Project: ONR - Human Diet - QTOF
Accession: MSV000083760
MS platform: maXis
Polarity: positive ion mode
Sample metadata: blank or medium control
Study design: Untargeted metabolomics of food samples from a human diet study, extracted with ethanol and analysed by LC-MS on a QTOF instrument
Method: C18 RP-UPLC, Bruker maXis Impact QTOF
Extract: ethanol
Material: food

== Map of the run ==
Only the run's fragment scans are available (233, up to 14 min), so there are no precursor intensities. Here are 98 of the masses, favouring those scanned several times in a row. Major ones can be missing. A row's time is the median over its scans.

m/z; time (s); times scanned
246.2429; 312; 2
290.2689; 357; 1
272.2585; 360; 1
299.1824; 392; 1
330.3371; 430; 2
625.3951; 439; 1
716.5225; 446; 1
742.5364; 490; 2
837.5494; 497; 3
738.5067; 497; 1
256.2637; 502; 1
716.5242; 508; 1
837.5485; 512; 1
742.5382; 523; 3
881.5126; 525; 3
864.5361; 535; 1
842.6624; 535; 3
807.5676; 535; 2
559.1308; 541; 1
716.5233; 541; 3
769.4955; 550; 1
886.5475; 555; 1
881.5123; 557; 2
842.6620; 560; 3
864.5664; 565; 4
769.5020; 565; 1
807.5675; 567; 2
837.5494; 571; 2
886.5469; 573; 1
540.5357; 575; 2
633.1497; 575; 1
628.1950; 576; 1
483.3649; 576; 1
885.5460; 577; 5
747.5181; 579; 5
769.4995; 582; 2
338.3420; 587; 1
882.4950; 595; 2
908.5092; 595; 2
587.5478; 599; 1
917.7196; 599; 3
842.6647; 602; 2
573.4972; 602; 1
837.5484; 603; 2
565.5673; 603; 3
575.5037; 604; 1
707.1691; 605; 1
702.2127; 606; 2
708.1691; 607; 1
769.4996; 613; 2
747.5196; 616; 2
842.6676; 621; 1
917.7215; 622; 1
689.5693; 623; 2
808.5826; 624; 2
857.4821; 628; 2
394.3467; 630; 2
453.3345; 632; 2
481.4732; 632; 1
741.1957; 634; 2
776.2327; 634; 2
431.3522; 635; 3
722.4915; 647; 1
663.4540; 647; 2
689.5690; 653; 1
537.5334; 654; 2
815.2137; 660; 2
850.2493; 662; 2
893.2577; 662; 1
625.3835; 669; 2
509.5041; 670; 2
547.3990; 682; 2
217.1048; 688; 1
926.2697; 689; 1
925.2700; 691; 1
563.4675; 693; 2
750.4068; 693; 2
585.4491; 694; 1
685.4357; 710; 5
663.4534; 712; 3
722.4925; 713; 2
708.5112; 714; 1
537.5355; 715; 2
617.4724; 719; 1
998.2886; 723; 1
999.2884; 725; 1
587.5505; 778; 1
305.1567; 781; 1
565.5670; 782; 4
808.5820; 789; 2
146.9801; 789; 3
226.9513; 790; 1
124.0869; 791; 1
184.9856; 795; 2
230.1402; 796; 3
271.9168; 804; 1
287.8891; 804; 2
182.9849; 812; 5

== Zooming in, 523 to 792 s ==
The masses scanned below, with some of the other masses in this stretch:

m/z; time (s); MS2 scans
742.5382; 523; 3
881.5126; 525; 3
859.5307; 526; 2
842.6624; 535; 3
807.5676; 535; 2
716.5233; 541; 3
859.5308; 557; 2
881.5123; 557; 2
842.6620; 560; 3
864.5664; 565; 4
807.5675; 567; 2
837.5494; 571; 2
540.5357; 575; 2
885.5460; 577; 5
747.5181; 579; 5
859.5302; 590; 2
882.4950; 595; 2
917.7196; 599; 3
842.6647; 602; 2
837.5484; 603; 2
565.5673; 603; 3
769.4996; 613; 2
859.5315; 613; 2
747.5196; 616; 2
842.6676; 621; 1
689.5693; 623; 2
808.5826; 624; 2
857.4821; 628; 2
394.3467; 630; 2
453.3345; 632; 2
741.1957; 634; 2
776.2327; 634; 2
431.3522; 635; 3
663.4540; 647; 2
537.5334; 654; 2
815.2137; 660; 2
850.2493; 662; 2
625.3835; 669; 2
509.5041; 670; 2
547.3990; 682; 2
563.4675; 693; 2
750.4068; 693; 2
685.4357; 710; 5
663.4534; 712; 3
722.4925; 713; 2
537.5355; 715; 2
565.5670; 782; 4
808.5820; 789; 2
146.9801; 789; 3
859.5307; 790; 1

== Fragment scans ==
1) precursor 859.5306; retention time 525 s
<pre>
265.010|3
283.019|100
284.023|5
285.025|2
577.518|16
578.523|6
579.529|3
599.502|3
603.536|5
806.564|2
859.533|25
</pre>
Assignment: Likely formula C43H81O13P ([M+Na]+, ion C43H81NaO13P+). Estimated probability 0.97. Class: Glycerophospholipids.
Peak assignments: m/z 283.019 C6H13NaO9P+ | m/z 603.536 C39H71O4+ | m/z 859.533 C43H81NaO13P+ precursor

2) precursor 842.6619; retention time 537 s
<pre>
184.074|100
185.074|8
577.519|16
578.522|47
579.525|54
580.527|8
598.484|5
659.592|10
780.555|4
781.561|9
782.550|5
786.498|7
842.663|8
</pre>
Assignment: phosphatidylcholine; PC 40:2; C48H92NO8P; [M+H]+. Only the total of carbons and double bonds is known.
Peak assignments: m/z 184.074 C5H15NO4P+ | m/z 577.519 C37H69O4+ | m/z 842.663 C48H93NO8P+ precursor

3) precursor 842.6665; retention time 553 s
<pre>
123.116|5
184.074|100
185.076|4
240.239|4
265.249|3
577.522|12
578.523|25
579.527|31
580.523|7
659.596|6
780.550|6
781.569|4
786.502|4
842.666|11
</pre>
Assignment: [M+H]+ of PC 40:2, C48H92NO8P (rule-based lipid annotation).
Peak assignments: m/z 184.074 C5H15NO4P+ | m/z 577.522 C37H69O4+ | m/z 659.596 C43H79O4+ | m/z 842.666 C48H93NO8P+ precursor

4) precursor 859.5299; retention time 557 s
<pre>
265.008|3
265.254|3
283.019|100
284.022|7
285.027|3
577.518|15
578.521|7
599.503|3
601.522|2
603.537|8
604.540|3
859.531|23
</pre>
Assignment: Likely formula C43H81O13P ([M+Na]+, ion C43H81NaO13P+). Estimated probability 0.97. Class: Glycerophospholipids.
Peak assignments: m/z 283.019 C6H13NaO9P+ | m/z 603.537 C39H71O4+ | m/z 859.531 C43H81NaO13P+ precursor

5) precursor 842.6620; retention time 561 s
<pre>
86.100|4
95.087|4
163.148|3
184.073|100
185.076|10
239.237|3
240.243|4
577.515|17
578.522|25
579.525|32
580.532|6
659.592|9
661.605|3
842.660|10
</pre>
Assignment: PC 40:2, C48H92NO8P, [M+H]+; phosphatidylcholine by its class-specific fragments. Sum composition; the individual chains are not resolved.
Peak assignments: m/z 184.073 C5H15NO4P+ | m/z 580.532 C36H70NO4+ | m/z 842.660 C48H93NO8P+ precursor

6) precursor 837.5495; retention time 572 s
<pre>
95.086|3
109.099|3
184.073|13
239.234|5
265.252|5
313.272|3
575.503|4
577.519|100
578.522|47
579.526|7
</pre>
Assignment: Likely formula C43H81O13P ([M+H]+, ion C43H82O13P+). Estimated probability 0.99. Class: Glycerophospholipids.
Peak assignments: m/z 265.252 C18H33O+ | m/z 575.503 C37H67O4+ | m/z 577.519 C37H69O4+

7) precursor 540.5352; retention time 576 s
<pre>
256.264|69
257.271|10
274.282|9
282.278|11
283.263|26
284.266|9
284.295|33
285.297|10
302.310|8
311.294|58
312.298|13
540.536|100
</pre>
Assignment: The ion is C34H70NO3+. Estimated probability 0.99.
Peak assignments: m/z 256.264 C16H34NO+ | m/z 282.278 C18H36NO+ | m/z 283.263 C18H35O2+ | m/z 284.295 C18H38NO+ | m/z 311.294 C20H39O2+ | m/z 540.536 C34H70NO3+ precursor

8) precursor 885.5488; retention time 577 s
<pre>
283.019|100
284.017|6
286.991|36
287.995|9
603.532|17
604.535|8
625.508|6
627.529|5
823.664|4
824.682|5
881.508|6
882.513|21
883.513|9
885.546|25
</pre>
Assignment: Likely formula C45H83O13P ([M+Na]+, ion C45H83NaO13P+). Estimated probability 0.91. Class: Glycerophospholipids.
Peak assignments: m/z 283.019 C6H13NaO9P+ | m/z 603.532 C37H72NaO4+ | m/z 885.546 C45H83NaO13P+ precursor

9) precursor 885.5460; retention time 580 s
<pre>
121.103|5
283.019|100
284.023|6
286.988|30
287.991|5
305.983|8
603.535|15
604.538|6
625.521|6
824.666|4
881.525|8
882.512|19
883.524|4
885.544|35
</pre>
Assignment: Likely formula C45H83O13P ([M+Na]+, ion C45H83NaO13P+). Estimated probability 0.92. Class: Glycerophospholipids.
Peak assignments: m/z 283.019 C6H13NaO9P+ | m/z 625.521 C41H69O4+ | m/z 885.544 C45H83NaO13P+ precursor

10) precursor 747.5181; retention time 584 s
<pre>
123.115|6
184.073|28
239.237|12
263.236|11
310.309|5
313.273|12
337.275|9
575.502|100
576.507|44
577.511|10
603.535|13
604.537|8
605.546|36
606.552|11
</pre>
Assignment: Likely formula C40H75O10P ([M+H]+, ion C40H76O10P+). Estimated probability 0.96. Class: Glycerophospholipids.
Peak assignments: m/z 239.237 C16H31O+ | m/z 263.236 C18H31O+ | m/z 313.273 C19H37O3+ | m/z 337.275 C21H37O3+ | m/z 575.502 C37H67O4+ | m/z 603.535 C39H71O4+

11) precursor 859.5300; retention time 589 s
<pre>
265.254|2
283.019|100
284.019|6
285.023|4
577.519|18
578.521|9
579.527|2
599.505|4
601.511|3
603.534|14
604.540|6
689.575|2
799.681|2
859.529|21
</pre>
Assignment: Likely formula C43H81O13P ([M+Na]+, ion C43H81NaO13P+). Estimated probability 0.96. Class: Glycerophospholipids.
Peak assignments: m/z 283.019 C6H13NaO9P+ | m/z 859.529 C43H81NaO13P+ precursor

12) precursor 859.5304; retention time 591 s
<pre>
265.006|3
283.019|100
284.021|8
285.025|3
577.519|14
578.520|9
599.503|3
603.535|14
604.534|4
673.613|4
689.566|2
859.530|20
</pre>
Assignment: Likely formula C43H81O13P ([M+Na]+, ion C43H81NaO13P+). Estimated probability 0.96. Class: Glycerophospholipids.
Peak assignments: m/z 283.019 C6H13NaO9P+ | m/z 859.530 C43H81NaO13P+ precursor

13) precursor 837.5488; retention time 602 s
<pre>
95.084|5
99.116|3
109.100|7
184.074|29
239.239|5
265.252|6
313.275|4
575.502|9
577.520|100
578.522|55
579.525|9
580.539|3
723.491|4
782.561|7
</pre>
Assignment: Likely formula C43H81O13P ([M+H]+, ion C43H82O13P+). Estimated probability 0.97. Class: Glycerophospholipids.
Peak assignments: m/z 109.100 C8H13+ | m/z 313.275 C19H37O3+ | m/z 575.502 C37H67O4+ | m/z 577.520 C37H69O4+

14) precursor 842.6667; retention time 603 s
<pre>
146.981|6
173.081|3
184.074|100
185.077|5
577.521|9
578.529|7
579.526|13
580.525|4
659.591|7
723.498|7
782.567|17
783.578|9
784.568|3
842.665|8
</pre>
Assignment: [M+H]+ of PC 40:2, C48H92NO8P. Estimated probability 0.97.
Peak assignments: m/z 184.074 C5H15NO4P+ | m/z 577.521 C37H69O4+ | m/z 578.529 C33H73NO4P+ | m/z 842.665 C48H93NO8P+ precursor

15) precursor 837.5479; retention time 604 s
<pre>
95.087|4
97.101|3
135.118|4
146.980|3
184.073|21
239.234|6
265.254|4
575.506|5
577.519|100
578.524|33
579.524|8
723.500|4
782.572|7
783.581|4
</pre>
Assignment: Likely formula C43H81O13P ([M+H]+, ion C43H82O13P+). Estimated probability 0.98.
Peak assignments: m/z 575.506 C37H67O4+ | m/z 577.519 C37H69O4+

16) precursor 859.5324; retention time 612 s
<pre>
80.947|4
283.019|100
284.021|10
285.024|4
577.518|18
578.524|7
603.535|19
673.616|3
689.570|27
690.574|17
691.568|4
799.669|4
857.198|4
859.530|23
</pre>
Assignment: Likely formula C43H81O13P ([M+Na]+, ion C43H81NaO13P+). Estimated probability 0.93.
Peak assignments: m/z 283.019 C6H13NaO9P+ | m/z 689.570 C41H78NaO6+ | m/z 859.530 C43H81NaO13P+ precursor

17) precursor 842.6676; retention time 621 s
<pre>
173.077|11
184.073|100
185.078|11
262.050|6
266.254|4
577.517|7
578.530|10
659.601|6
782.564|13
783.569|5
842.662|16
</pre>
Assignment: PC 40:2, C48H92NO8P, [M+H]+; phosphatidylcholine by its class-specific fragments. Only the total of carbons and double bonds is known.
Peak assignments: m/z 184.073 C5H15NO4P+ | m/z 842.662 C48H93NO8P+ precursor

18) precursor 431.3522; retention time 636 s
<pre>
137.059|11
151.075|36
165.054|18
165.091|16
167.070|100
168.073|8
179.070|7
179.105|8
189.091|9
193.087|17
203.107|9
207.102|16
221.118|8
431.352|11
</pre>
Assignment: Ion formula probably C28H47O3+. Estimated probability 0.72.
Peak assignments: m/z 137.059 C8H9O2+ | m/z 151.075 C9H11O2+ | m/z 165.054 C9H9O3+ | m/z 165.091 C10H13O2+ | m/z 167.070 C9H11O3+ | m/z 179.070 C10H11O3+ | m/z 189.091 C12H13O2+ | m/z 193.087 C11H13O3+ | m/z 203.107 C13H15O2+ | m/z 207.102 C12H15O3+ | m/z 221.118 C13H17O3+ | m/z 431.352 C28H47O3+ precursor

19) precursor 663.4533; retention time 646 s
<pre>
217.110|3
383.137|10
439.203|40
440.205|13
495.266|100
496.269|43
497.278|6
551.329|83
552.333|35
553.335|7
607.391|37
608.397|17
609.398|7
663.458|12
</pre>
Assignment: Level 2: Tris(2,4-di-tert-butylphenyl)phosphate | C42H63O4P | [M+H]+ | CC(C)(C)c1ccc(OP(=O)(Oc2ccc(C(C)(C)C)cc2C(C)(C)C)Oc2ccc(C(C)(C)C)cc2C(C)(C)C)c(C(C)(C)C)c1. (Organic phosphoric acids and derivatives).
Peak assignments: m/z 439.203 C26H32O4P+ | m/z 495.266 C30H40O4P+ | m/z 551.329 C34H48O4P+ | m/z 607.391 C38H56O4P+ loss of C4H8 | m/z 608.397 C38H57O4P+• | m/z 663.458 C42H64O4P+ precursor

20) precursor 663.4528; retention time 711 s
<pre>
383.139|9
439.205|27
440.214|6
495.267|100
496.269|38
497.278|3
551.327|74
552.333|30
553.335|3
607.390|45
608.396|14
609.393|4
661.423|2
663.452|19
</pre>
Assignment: Neutral formula C42H63O4P ([M+H]+); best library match Tris(2,4-di-tert-butylphenyl)phosphate, SMILES CC(C)(C)c1ccc(OP(=O)(Oc2ccc(C(C)(C)C)cc2C(C)(C)C)Oc2ccc(C(C)(C)C)cc2C(C)(C)C)c(C(C)(C)C)c1. Stereochemistry is not determined. Class: Organic phosphoric acids and derivatives.
Peak assignments: m/z 383.139 C22H24O4P+ | m/z 439.205 C26H32O4P+ | m/z 495.267 C30H40O4P+ | m/z 551.327 C34H48O4P+ | m/z 607.390 C38H56O4P+ loss of C4H8 | m/z 663.452 C42H64O4P+ precursor

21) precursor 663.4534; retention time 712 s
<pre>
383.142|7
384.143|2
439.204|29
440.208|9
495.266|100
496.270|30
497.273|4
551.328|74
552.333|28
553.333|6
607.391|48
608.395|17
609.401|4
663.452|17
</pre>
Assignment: C42H63O4P, seen as [M+H]+. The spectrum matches Tris(2,4-di-tert-butylphenyl)phosphate, CC(C)(C)c1ccc(OP(=O)(Oc2ccc(C(C)(C)C)cc2C(C)(C)C)Oc2ccc(C(C)(C)C)cc2C(C)(C)C)c(C(C)(C)C)c1 (MSI level 2). (Organic acids and derivatives / Organic phosphoric acids and derivatives).
Peak assignments: m/z 383.142 C22H24O4P+ | m/z 439.204 C26H32O4P+ | m/z 495.266 C30H40O4P+ | m/z 551.328 C34H48O4P+ | m/z 607.391 C38H56O4P+ loss of C4H8 | m/z 663.452 C42H64O4P+ precursor

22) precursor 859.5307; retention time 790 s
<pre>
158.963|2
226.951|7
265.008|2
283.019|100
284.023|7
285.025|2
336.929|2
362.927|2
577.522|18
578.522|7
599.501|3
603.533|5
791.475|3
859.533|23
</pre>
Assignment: Likely formula C43H81O13P ([M+Na]+, ion C43H81NaO13P+). Estimated probability 0.96. Class: Glycerophospholipids.
Peak assignments: m/z 283.019 C6H13NaO9P+ | m/z 577.522 C37H69O4+ | m/z 859.533 C43H81NaO13P+ precursor

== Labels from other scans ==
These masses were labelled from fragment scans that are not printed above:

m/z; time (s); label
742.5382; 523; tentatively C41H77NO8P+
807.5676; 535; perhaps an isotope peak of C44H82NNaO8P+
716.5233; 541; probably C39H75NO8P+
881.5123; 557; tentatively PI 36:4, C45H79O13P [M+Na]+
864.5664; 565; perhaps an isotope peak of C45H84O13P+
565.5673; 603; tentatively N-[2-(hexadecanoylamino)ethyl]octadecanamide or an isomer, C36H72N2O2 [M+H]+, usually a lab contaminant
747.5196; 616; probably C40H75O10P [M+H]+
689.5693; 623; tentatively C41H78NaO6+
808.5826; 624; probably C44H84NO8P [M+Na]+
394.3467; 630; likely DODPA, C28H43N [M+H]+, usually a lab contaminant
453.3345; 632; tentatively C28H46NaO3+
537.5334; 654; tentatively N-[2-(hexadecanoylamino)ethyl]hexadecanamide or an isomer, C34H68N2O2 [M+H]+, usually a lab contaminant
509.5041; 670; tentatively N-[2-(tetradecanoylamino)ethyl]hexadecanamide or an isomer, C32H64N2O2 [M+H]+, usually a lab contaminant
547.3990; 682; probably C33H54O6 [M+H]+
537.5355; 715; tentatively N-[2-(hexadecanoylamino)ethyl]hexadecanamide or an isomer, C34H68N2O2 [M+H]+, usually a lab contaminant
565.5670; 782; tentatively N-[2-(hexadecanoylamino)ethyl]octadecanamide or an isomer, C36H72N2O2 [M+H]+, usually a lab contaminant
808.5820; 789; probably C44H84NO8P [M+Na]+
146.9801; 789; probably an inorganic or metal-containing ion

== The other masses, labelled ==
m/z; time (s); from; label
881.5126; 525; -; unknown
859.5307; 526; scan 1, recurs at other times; probably C43H81O13P [M+Na]+ (perhaps background, or a peak's tail)
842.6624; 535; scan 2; PC 40:2, C48H92NO8P [M+H]+
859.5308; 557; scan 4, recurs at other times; probably C43H81O13P [M+Na]+ (perhaps background, or a peak's tail)
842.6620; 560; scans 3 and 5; PC 40:2, C48H92NO8P [M+H]+
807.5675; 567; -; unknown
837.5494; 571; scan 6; probably C43H81O13P [M+H]+
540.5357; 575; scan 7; C34H70NO3+
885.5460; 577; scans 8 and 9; probably C45H83O13P [M+Na]+
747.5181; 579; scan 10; probably C40H75O10P [M+H]+
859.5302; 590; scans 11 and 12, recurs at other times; probably C43H81O13P [M+Na]+ (perhaps background, or a peak's tail)
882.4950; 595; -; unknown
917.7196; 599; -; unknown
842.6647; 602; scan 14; PC 40:2, C48H92NO8P [M+H]+
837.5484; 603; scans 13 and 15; probably C43H81O13P [M+H]+
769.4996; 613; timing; probably [M+Na]+ of the molecule that gives 747.5196 (C40H75O10P)
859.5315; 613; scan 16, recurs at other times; probably C43H81O13P [M+Na]+ (perhaps background, or a peak's tail)
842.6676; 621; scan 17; PC 40:2, C48H92NO8P [M+H]+
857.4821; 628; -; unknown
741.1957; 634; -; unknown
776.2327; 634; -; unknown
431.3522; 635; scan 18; tentatively C28H47O3+
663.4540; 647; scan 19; putatively Tris(2,4-di-tert-butylphenyl)phosphate, C42H63O4P [M+H]+, usually a lab contaminant
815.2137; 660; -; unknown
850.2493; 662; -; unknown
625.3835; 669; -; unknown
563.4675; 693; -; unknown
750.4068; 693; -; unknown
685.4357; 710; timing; probably [M+Na]+ of the molecule that gives 663.4534 (putatively Tris(2,4-di-tert-butylphenyl)phosphate), usually a lab contaminant
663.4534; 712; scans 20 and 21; putatively Tris(2,4-di-tert-butylphenyl)phosphate, C42H63O4P [M+H]+, usually a lab contaminant
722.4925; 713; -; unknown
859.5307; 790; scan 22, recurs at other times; probably C43H81O13P [M+Na]+ (perhaps background, or a peak's tail)

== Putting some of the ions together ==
- At 616 s, 2 masses probably come from one molecule, C40H75O10P: 747.5196 [M+H]+ and 769.4996 [M+Na]+.
- At 712 s, 2 masses probably come from one molecule, putatively Tris(2,4-di-tert-butylphenyl)phosphate (C42H63O4P), usually a lab contaminant: 663.4534 [M+H]+ and 685.4357 [M+Na]+.